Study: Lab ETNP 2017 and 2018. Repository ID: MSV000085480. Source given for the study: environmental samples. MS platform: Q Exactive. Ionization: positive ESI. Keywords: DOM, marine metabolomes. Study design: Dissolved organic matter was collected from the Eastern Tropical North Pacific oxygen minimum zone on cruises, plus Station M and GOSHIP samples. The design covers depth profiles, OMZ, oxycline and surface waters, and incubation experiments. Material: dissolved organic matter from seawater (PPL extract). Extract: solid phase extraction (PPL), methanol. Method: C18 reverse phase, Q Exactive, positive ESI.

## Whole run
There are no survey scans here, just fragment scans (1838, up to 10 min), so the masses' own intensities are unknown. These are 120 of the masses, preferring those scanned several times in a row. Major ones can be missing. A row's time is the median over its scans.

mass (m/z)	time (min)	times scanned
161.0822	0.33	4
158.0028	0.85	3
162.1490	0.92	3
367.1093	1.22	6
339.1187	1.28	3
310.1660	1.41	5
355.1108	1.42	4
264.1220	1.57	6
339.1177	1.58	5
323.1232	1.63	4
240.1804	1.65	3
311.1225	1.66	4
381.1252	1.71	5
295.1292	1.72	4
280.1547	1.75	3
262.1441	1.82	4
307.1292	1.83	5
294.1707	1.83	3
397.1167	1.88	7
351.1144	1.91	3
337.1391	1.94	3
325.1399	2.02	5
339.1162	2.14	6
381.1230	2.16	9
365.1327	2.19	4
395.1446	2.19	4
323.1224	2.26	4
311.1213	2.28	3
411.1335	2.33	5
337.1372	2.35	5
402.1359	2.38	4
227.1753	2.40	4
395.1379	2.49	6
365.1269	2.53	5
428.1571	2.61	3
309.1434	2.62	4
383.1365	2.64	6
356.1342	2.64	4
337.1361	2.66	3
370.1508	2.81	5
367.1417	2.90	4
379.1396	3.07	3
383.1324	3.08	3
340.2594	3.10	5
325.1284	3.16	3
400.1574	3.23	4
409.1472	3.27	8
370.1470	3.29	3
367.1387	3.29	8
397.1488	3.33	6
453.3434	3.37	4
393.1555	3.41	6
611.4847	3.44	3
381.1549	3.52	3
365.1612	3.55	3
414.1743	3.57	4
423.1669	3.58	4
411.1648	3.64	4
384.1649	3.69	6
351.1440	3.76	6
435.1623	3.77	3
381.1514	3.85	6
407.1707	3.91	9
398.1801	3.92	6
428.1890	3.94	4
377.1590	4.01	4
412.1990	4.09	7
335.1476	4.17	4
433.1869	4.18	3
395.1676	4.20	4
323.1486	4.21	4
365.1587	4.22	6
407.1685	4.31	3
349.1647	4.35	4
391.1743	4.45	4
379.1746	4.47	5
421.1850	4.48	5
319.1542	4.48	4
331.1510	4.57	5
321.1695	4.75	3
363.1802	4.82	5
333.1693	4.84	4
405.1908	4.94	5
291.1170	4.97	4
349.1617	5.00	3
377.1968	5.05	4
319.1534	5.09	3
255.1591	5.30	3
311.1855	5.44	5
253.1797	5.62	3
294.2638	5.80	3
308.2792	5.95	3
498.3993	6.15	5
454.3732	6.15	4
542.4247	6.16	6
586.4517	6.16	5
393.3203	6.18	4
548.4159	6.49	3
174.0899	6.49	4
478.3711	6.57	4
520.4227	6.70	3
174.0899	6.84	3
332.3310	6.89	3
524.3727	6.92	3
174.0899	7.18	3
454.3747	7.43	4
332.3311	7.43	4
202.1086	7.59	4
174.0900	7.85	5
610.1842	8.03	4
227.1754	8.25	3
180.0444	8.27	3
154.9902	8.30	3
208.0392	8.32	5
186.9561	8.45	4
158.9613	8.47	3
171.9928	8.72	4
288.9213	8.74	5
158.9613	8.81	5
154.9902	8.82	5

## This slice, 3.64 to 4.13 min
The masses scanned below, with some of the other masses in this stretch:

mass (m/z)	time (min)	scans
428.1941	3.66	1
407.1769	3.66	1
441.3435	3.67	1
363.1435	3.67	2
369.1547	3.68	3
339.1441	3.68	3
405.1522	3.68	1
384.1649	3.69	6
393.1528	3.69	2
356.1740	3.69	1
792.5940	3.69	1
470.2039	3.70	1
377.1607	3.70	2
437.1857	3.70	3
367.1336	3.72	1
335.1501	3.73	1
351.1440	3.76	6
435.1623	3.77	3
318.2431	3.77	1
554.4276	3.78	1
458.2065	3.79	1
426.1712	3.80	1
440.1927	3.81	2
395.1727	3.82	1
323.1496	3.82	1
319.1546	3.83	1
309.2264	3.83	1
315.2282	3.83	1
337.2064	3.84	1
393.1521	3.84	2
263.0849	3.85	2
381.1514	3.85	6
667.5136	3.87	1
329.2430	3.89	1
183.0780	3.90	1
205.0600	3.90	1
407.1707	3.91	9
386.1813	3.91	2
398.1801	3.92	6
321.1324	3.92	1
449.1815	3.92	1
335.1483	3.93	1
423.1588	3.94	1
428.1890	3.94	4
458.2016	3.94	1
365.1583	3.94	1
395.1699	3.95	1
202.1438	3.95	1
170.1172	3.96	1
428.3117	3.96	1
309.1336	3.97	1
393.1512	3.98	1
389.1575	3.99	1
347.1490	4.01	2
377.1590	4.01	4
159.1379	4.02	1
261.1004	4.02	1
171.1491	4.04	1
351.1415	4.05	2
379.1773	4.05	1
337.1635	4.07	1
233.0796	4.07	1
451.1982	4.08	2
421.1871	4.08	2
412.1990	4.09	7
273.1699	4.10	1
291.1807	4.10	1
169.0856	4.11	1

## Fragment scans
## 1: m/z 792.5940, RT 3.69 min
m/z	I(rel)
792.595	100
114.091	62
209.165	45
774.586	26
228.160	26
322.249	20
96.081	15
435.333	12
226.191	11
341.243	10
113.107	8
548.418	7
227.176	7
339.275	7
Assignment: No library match. Formula: undetermined. Neutral losses: H2O to 774.586. Small ions: 114.091 C6H12NO+, 113.107 C6H13N2+, 96.081 C6H10N+.

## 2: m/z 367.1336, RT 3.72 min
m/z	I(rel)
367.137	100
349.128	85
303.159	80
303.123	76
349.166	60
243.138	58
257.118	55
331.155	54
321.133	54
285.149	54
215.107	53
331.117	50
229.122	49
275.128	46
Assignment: Reads as calcium adduct ion (CaC18H28O3Cl+). (p = 0.55)

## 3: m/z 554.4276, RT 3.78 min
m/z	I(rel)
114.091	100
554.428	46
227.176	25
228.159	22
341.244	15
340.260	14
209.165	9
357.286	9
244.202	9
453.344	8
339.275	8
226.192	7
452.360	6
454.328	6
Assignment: C29H56N5O5+; most likely C29H55N5O5 as [M+H]+. No structure assigned. (p = 0.98).
Peaks:
114.091 C6H12NO+
209.165 C12H21N2O+
226.192 C12H24N3O+
227.176 C12H23N2O2+
228.159 C12H22NO3+
244.202 C12H26N3O2+
339.275 C18H35N4O2+
340.260 C18H34N3O3+
341.244 C18H33N2O4+
357.286 C18H37N4O3+
452.360 C24H46N5O3+
453.344 C24H45N4O4+
454.328 C24H44N3O5+
554.428 precursor

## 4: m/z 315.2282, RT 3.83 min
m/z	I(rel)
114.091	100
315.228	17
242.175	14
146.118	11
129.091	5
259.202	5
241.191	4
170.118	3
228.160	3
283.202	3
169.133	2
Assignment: C16H31N2O4+; most likely C16H30N2O4 as [M+H]+. No structure assigned. (p = 0.98). Class: Fatty Acyls.
Candidates for C16H30N2O4 [M+H]+, with the chance of each:
13% CCC(=O)NCCCCCC(=O)NCCCCCC(=O)OC (in silico)
87% something else
Peaks:
114.091 C6H12NO+
129.091 C7H13O2+
146.118 C7H16NO2+
242.175 C13H24NO3+
259.202 C13H27N2O3+
315.228 precursor

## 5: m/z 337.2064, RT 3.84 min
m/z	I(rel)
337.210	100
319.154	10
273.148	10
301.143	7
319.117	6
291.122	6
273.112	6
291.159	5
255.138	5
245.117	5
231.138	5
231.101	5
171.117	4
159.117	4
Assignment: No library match. Formula: undetermined.

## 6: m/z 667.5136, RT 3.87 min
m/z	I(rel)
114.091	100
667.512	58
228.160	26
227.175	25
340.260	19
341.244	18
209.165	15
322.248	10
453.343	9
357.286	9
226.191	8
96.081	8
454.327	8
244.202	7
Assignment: Tentative composition C35H67N6O6+. (p = 0.54).
Candidates for C35H66N6O6 [M+H]+, with the chance of each:
12% CCCCC(=O)NCCCCCC(=O)NCCCCCC(=O)NCCCCCC(=O)NCCCCCC(=O)NCCCCCC(N)=O (in silico)
88% something else
Peaks:
96.081 C6H10N+
114.091 C6H12NO+
209.165 C12H21N2O+
226.191 C12H24N3O+
227.175 C12H23N2O2+
228.160 C12H22NO3+
244.202 C12H26N3O2+
322.248 C18H32N3O2+
340.260 C18H34N3O3+
357.286 C18H37N4O3+
453.343 C24H45N4O4+
454.327 C24H44N3O5+
667.512 precursor

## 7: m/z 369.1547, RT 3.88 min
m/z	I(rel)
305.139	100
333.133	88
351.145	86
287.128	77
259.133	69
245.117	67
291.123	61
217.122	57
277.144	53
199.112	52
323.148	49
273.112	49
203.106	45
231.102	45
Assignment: Ion formula C18H25O8+; adduct and structure open. (p = 1.00).
Peaks:
199.112 C14H15O+
203.106 C13H15O2+
217.122 C14H17O2+
231.102 C14H15O3+
245.117 C15H17O3+
259.133 C16H19O3+
273.112 C16H17O4+
277.144 C16H21O4+
287.128 C17H19O4+
291.123 C16H19O5+
305.139 C17H21O5+
323.148 C17H23O6+
333.133 C18H21O6+
351.145 C18H23O7+

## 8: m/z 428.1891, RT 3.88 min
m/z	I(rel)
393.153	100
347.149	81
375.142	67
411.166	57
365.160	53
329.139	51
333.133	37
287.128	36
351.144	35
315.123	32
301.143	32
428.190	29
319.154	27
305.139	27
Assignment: C20H30NO9+; most likely C20H26O9 as [M+NH4]+. No structure assigned. (p = 0.97).
Peaks:
287.128 C17H19O4+
301.143 C18H21O4+
305.139 C17H21O5+
315.123 C18H19O5+
319.154 C18H23O5+
329.139 C19H21O5+
333.133 C18H21O6+
347.149 C19H23O6+
351.144 C18H23O7+
365.160 C19H25O7+
393.153 C20H25O8+
411.166 C20H27O9+
428.190 precursor

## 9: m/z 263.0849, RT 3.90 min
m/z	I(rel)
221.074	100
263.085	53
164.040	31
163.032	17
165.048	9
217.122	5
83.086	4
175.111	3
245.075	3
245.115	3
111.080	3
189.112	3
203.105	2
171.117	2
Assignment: Ion formula C13H15N2O2S+; adduct and structure open. (p = 1.00).
Peaks:
163.032 C8H7N2S+
164.040 C8H8N2S+•
165.048 C8H9N2S+
221.074 C11H13N2OS+
263.085 precursor

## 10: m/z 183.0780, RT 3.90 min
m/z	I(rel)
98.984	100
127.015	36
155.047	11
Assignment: Best structure, with high confidence: Triethyl phosphate, CCOP(=O)(OCC)OCC (C6H15O4P, [M+H]+). (p = 0.98).
Candidates for C6H15O4P [M+H]+, with the chance of each:
98% Triethyl phosphate, CCOP(=O)(OCC)OCC
2% something else
Peaks:
98.984 H4O4P+
127.015 C2H8O4P+
155.047 C4H12O4P+

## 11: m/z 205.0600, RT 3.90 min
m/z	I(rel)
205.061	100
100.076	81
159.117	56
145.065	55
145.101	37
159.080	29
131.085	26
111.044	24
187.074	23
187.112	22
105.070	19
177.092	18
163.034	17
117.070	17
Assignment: Appears at about the same time as scan 10, and the two masses fit one molecule, C6H15O4P, as [M+H]+ there and [M+Na]+ here. The ion is then C6H15NaO4P+.

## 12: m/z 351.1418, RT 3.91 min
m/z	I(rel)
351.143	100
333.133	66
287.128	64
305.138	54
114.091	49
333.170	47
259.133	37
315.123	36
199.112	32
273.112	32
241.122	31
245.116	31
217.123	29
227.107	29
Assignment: C18H23O7+; most likely C18H22O7 as [M+H]+. No structure assigned. A better scan would help confirm this. (p = 0.83).
Peaks:
199.112 C14H15O+
217.123 C14H17O2+
227.107 C15H15O2+
241.122 C16H17O2+
259.133 C16H19O3+
273.112 C16H17O4+
287.128 C17H19O4+
305.138 C17H21O5+
315.123 C18H19O5+
333.133 C18H21O6+
351.143 precursor

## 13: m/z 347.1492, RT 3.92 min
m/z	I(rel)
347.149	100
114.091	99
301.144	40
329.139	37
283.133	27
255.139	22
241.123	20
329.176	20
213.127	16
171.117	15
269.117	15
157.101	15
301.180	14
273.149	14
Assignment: C19H23O6+; most likely C19H22O6 as [M+H]+. No structure assigned. (p = 0.85).
Peaks:
157.101 C12H13+
171.117 C13H15+
213.127 C15H17O+
241.123 C16H17O2+
269.117 C17H17O3+
273.149 C17H21O3+
283.133 C18H19O3+
301.144 C18H21O4+
329.139 C19H21O5+
347.149 precursor

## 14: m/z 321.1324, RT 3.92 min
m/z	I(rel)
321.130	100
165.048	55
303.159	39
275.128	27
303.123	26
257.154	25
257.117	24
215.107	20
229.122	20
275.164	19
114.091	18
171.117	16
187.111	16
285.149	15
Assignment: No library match. Formula: undetermined. Neutral losses: H2O to 303.123, CH2O2 to 275.128, CH2O2 + H2O to 257.117. Small ions: 171.117 C13H15+, 114.091 C6H12NO+.

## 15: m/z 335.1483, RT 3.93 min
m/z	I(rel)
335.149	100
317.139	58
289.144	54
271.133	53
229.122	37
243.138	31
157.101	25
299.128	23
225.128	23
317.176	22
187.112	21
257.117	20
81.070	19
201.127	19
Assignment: Ion formula C18H23O6+; adduct and structure open. (p = 1.00).
Peaks:
81.070 C6H9+
157.101 C12H13+
187.112 C13H15O+
201.127 C14H17O+
225.128 C16H17O+
229.122 C15H17O2+
243.138 C16H19O2+
257.117 C16H17O3+
271.133 C17H19O3+
289.144 C17H21O4+
299.128 C18H19O4+
317.139 C18H21O5+
335.149 precursor

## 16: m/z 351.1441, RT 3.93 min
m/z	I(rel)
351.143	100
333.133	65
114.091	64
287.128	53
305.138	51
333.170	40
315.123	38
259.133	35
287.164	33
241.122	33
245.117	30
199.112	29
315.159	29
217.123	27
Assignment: C18H23O7+; most likely C18H22O7 as [M+H]+. No structure assigned. (p = 0.88).
Peaks:
199.112 C14H15O+
217.123 C14H17O2+
241.122 C16H17O2+
245.117 C15H17O3+
259.133 C16H19O3+
287.128 C17H19O4+
305.138 C17H21O5+
315.123 C18H19O5+
333.133 C18H21O6+
351.143 precursor

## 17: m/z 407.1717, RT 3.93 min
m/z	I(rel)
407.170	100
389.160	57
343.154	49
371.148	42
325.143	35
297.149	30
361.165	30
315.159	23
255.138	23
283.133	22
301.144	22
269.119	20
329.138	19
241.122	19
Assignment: C21H27O8+; most likely C21H26O8 as [M+H]+. No structure assigned. (p = 0.91).
Peaks:
241.122 C16H17O2+
255.138 C17H19O2+
283.133 C18H19O3+
297.149 C19H21O3+
301.144 C18H21O4+
315.159 C19H23O4+
325.143 C20H21O4+
329.138 C19H21O5+
343.154 C20H23O5+
361.165 C20H25O6+
371.148 C21H23O6+
389.160 C21H25O7+
407.170 precursor

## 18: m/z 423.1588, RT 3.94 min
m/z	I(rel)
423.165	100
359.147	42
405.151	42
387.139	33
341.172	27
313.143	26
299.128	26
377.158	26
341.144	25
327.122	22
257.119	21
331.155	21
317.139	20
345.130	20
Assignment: Reads as calcium adduct ion (CaC16H33NO7S+). A better scan would help confirm this. (p = 0.78)

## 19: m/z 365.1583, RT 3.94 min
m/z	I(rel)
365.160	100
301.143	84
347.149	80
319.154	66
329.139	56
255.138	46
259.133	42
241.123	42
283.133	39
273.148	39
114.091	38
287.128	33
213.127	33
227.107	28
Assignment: C19H25O7+; most likely C19H24O7 as [M+H]+. No structure assigned. (p = 0.88).
Peaks:
213.127 C15H17O+
227.107 C15H15O2+
241.123 C16H17O2+
255.138 C17H19O2+
259.133 C16H19O3+
273.148 C17H21O3+
283.133 C18H19O3+
287.128 C17H19O4+
301.143 C18H21O4+
319.154 C18H23O5+
329.139 C19H21O5+
347.149 C19H23O6+
365.160 precursor

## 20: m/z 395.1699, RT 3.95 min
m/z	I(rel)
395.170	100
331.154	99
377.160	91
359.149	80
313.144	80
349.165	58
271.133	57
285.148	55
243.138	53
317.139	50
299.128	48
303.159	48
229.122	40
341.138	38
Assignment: Ion formula C20H27O8+; adduct and structure open. (p = 1.00). Class: Prenol lipids.
Peaks:
229.122 C15H17O2+
243.138 C16H19O2+
271.133 C17H19O3+
285.148 C18H21O3+
299.128 C18H19O4+
303.159 C18H23O4+
313.144 C19H21O4+
317.139 C18H21O5+
331.154 C19H23O5+
341.138 C20H21O5+
349.165 C19H25O6+
359.149 C20H23O6+
377.160 C20H25O7+
395.170 precursor

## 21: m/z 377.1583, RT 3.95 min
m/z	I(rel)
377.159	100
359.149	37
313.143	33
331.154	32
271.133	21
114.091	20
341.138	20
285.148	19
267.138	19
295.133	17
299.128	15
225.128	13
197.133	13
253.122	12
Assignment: Ion formula C20H25O7+; adduct and structure open. (p = 1.00).
Peaks:
197.133 C15H17+
225.128 C16H17O+
253.122 C17H17O2+
267.138 C18H19O2+
271.133 C17H19O3+
285.148 C18H21O3+
295.133 C19H19O3+
299.128 C18H19O4+
313.143 C19H21O4+
331.154 C19H23O5+
341.138 C20H21O5+
359.149 C20H23O6+
377.159 precursor

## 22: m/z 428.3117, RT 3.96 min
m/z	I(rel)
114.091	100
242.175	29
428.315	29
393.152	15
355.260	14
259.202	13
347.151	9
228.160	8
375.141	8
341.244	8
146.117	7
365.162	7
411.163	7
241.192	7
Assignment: C22H42N3O5+; most likely C22H41N3O5 as [M+H]+. No structure assigned. (p = 0.97).
Candidates for C22H41N3O5 [M+H]+, with the chance of each:
17% CCC(=O)NCCCCCC(=O)NCCCCCC(=O)NCCCCCC(=O)OC (in silico)
83% something else
Peaks:
114.091 C6H12NO+
146.117 C7H16NO2+
228.160 C12H22NO3+
241.192 C13H25N2O2+
242.175 C13H24NO3+
259.202 C13H27N2O3+
341.244 C18H33N2O4+
355.260 C19H35N2O4+
428.315 precursor

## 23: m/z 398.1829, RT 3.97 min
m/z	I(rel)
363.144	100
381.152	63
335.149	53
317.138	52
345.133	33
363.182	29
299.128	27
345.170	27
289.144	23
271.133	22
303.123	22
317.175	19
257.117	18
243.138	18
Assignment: C19H28NO8+; most likely C19H24O8 as [M+NH4]+. No structure assigned. (p = 0.97).
Peaks:
243.138 C16H19O2+
257.117 C16H17O3+
271.133 C17H19O3+
289.144 C17H21O4+
299.128 C18H19O4+
303.123 C17H19O5+
317.138 C18H21O5+
335.149 C18H23O6+
345.133 C19H21O6+
363.144 C19H23O7+

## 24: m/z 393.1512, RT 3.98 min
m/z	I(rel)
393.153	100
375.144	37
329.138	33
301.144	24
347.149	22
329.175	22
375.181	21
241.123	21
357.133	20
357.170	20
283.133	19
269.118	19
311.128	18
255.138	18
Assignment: Comes out with scan 8, and the two masses fit one molecule, C20H26O9, as [M+NH4]+ there and [M+H-H2O]+ here. Going by this scan only: Reads as calcium adduct ion (CaC15H31NO6S+). (p = 0.52)

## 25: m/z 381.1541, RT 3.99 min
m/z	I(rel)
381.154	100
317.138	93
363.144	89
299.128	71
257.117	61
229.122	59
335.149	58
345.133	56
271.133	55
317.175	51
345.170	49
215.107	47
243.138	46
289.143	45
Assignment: Ion formula C19H25O8+; adduct and structure open. (p = 1.00).
Peaks:
215.107 C14H15O2+
229.122 C15H17O2+
243.138 C16H19O2+
257.117 C16H17O3+
271.133 C17H19O3+
289.143 C17H21O4+
299.128 C18H19O4+
317.138 C18H21O5+
335.149 C18H23O6+
345.133 C19H21O6+
363.144 C19H23O7+
381.154 precursor

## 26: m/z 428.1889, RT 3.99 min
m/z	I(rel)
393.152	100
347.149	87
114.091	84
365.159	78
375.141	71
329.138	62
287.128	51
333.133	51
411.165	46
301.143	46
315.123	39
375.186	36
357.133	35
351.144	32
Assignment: Ion formula C20H30NO9+; adduct and structure open. (p = 1.00).
Peaks:
287.128 C17H19O4+
301.143 C18H21O4+
315.123 C18H19O5+
329.138 C19H21O5+
333.133 C18H21O6+
347.149 C19H23O6+
351.144 C18H23O7+
357.133 C20H21O6+
365.159 C19H25O7+
411.165 C20H27O9+

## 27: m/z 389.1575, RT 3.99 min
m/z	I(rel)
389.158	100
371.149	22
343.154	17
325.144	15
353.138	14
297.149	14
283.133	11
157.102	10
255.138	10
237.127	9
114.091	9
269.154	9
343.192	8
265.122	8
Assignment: Tentative composition C21H25O7+. Another ion of the same compound would help confirm this. (p = 0.69).
Peaks:
157.102 C12H13+
237.127 C17H17O+
255.138 C17H19O2+
265.122 C18H17O2+
269.154 C18H21O2+
283.133 C18H19O3+
297.149 C19H21O3+
325.144 C20H21O4+
343.154 C20H23O5+
353.138 C21H21O5+
371.149 C21H23O6+
389.158 precursor

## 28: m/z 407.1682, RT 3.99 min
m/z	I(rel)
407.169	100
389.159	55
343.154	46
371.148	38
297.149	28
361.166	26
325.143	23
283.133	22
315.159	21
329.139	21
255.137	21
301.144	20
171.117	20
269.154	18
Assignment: C21H27O8+; most likely C21H26O8 as [M+H]+. No structure assigned. (p = 0.85).
Peaks:
171.117 C13H15+
255.137 C17H19O2+
269.154 C18H21O2+
283.133 C18H19O3+
297.149 C19H21O3+
301.144 C18H21O4+
315.159 C19H23O4+
325.143 C20H21O4+
329.139 C19H21O5+
343.154 C20H23O5+
361.166 C20H25O6+
371.148 C21H23O6+
389.159 C21H25O7+
407.169 precursor

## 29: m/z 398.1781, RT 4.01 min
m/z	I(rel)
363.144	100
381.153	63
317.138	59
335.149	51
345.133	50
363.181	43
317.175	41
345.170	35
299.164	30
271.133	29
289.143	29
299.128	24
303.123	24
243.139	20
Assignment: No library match. Formula: undetermined. Neutral losses: NH3 to 381.153.

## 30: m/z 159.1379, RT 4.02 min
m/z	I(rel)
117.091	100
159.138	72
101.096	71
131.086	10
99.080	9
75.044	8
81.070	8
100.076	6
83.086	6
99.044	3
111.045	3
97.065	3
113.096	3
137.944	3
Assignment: C9H19O2+; most likely C9H18O2 as [M+H]+. No structure assigned. (p = 0.97). Class: Organooxygen compounds.
Candidates for C9H18O2 [M+H]+, with the chance of each:
42% Propyl hexanoate, CCCCCC(=O)OCCC
3% Isopropyl hexanoate, CCCCCC(=O)OC(C)C
55% something else
Peaks:
75.044 C3H7O2+
81.070 C6H9+
83.086 C6H11+
99.080 C6H11O+
101.096 C6H13O+
117.091 C6H13O2+
159.138 precursor

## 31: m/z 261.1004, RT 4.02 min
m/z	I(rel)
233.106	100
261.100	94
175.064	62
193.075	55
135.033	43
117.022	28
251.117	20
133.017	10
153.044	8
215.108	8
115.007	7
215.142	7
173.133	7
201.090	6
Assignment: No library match. Formula: undetermined. Neutral losses: CO to 233.106.

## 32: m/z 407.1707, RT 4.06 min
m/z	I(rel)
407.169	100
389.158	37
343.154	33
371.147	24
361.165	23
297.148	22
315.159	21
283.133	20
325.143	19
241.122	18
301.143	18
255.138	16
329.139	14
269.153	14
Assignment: C21H27O8+; most likely C21H26O8 as [M+H]+. No structure assigned. (p = 0.83).
Peaks:
241.122 C16H17O2+
255.138 C17H19O2+
269.153 C18H21O2+
283.133 C18H19O3+
297.148 C19H21O3+
301.143 C18H21O4+
315.159 C19H23O4+
325.143 C20H21O4+
329.139 C19H21O5+
343.154 C20H23O5+
361.165 C20H25O6+
389.158 C21H25O7+
407.169 precursor

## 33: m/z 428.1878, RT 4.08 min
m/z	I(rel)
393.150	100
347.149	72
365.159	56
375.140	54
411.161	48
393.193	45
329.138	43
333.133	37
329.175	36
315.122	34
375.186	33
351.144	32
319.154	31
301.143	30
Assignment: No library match. Formula: undetermined. Neutral losses: NH3 to 411.161, H2O + NH3 to 393.150.

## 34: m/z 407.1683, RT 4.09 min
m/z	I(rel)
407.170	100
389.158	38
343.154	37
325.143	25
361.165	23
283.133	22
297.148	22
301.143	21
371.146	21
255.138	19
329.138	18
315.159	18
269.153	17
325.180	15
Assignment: C21H27O8+; most likely C21H26O8 as [M+H]+. No structure assigned. (p = 0.74).
Peaks:
255.138 C17H19O2+
269.153 C18H21O2+
283.133 C18H19O3+
297.148 C19H21O3+
301.143 C18H21O4+
315.159 C19H23O4+
325.143 C20H21O4+
329.138 C19H21O5+
343.154 C20H23O5+
361.165 C20H25O6+
407.170 precursor

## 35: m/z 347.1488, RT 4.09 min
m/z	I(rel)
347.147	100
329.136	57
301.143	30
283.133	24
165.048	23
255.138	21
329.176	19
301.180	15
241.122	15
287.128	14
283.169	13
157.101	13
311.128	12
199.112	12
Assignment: Comes out with scan 19, and the two masses fit one molecule, C19H24O7, as [M+H]+ there and [M+H-H2O]+ here. So this ion is probably C19H23O6+.
Candidates for C19H22O6 [M+H]+, with the chance of each:
15% Gibberellic acid, C=C1CC23CC1(O)CCC2C12C=CC(O)C(C)(C(=O)O1)C2C3C(=O)O
7% Hallolactone A, CC(C)c1oc(=O)cc2c1CC1OC(=O)C3(C)C(O)C4OC4C2(C)C13
3% CC(C)c1oc(=O)cc2c1C(O)C1OC(=O)C3(C)C4OC4CC2(C)C13
75% something else
Peaks:
157.101 C12H13+
199.112 C14H15O+
241.122 C16H17O2+
255.138 C17H19O2+
283.133 C18H19O3+
287.128 C17H19O4+
301.143 C18H21O4+
311.128 C19H19O4+
347.147 precursor

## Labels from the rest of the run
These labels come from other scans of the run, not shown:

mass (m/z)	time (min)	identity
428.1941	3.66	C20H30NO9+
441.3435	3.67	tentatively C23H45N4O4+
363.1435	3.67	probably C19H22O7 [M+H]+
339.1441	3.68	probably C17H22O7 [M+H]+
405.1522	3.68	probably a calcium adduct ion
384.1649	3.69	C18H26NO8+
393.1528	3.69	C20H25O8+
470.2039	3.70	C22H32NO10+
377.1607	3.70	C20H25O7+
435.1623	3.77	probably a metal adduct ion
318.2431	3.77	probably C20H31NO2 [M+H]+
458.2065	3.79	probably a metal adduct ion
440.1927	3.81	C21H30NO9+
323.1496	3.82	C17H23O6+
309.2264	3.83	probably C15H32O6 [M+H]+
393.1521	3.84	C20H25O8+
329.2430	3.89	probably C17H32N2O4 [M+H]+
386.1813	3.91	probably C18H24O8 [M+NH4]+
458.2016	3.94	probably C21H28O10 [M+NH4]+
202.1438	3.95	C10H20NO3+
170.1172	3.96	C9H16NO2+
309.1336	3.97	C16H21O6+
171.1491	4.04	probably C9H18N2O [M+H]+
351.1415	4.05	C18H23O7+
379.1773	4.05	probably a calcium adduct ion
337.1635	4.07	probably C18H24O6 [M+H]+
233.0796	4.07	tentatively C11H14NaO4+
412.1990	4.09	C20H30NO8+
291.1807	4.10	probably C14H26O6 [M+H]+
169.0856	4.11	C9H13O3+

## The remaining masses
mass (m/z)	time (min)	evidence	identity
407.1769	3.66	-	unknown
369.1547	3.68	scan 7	C18H25O8+
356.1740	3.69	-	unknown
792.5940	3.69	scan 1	unknown
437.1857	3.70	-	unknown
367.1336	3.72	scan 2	probably a calcium adduct ion
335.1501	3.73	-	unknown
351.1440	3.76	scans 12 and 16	probably C18H22O7 [M+H]+
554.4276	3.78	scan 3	probably C29H55N5O5 [M+H]+
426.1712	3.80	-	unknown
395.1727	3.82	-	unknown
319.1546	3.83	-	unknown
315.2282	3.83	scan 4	probably C16H30N2O4 [M+H]+
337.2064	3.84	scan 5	unknown
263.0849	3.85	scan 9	C13H15N2O2S+
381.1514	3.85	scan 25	C19H25O8+
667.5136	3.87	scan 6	tentatively C35H67N6O6+
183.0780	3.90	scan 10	Triethyl phosphate, C6H15O4P [M+H]+, usually a lab contaminant
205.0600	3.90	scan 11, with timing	probably [M+Na]+ of the molecule that gives 183.0780 (Triethyl phosphate), usually a lab contaminant
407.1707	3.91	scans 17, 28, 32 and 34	probably C21H26O8 [M+H]+
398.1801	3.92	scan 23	probably C19H24O8 [M+NH4]+
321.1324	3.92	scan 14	unknown
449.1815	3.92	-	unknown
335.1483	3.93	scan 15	C18H23O6+
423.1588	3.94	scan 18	probably a calcium adduct ion
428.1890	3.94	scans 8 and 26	probably C20H26O9 [M+NH4]+
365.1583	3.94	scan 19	probably C19H24O7 [M+H]+
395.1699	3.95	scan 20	C20H27O8+
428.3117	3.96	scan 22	probably C22H41N3O5 [M+H]+
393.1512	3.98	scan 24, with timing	probably [M+H-H2O]+ of the molecule that gives 428.1890 (C20H26O9)
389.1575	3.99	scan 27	tentatively C21H25O7+
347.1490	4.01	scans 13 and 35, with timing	probably [M+H-H2O]+ of the molecule that gives 365.1583 (C19H24O7)
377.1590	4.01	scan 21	C20H25O7+
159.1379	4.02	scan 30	probably C9H18O2 [M+H]+
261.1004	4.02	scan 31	unknown
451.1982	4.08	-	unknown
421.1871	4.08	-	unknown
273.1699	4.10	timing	probably [M+H-H2O]+ of the molecule that gives 291.1807 (C14H26O6)

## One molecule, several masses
- At 3.90 min, 2 masses probably come from one molecule, Triethyl phosphate (C6H15O4P), usually a lab contaminant: 183.0780 [M+H]+ and 205.0600 [M+Na]+.
- At 3.94 min, 2 masses probably come from one molecule, C20H26O9: 428.1890 [M+NH4]+ and 393.1512 [M+H-H2O]+.
- At 3.94 min, 2 masses probably come from one molecule, C19H24O7: 365.1583 [M+H]+ and 347.1490 [M+H-H2O]+.
- At 4.10 min, 2 masses probably come from one molecule, C14H26O6: 291.1807 [M+H]+ and 273.1699 [M+H-H2O]+.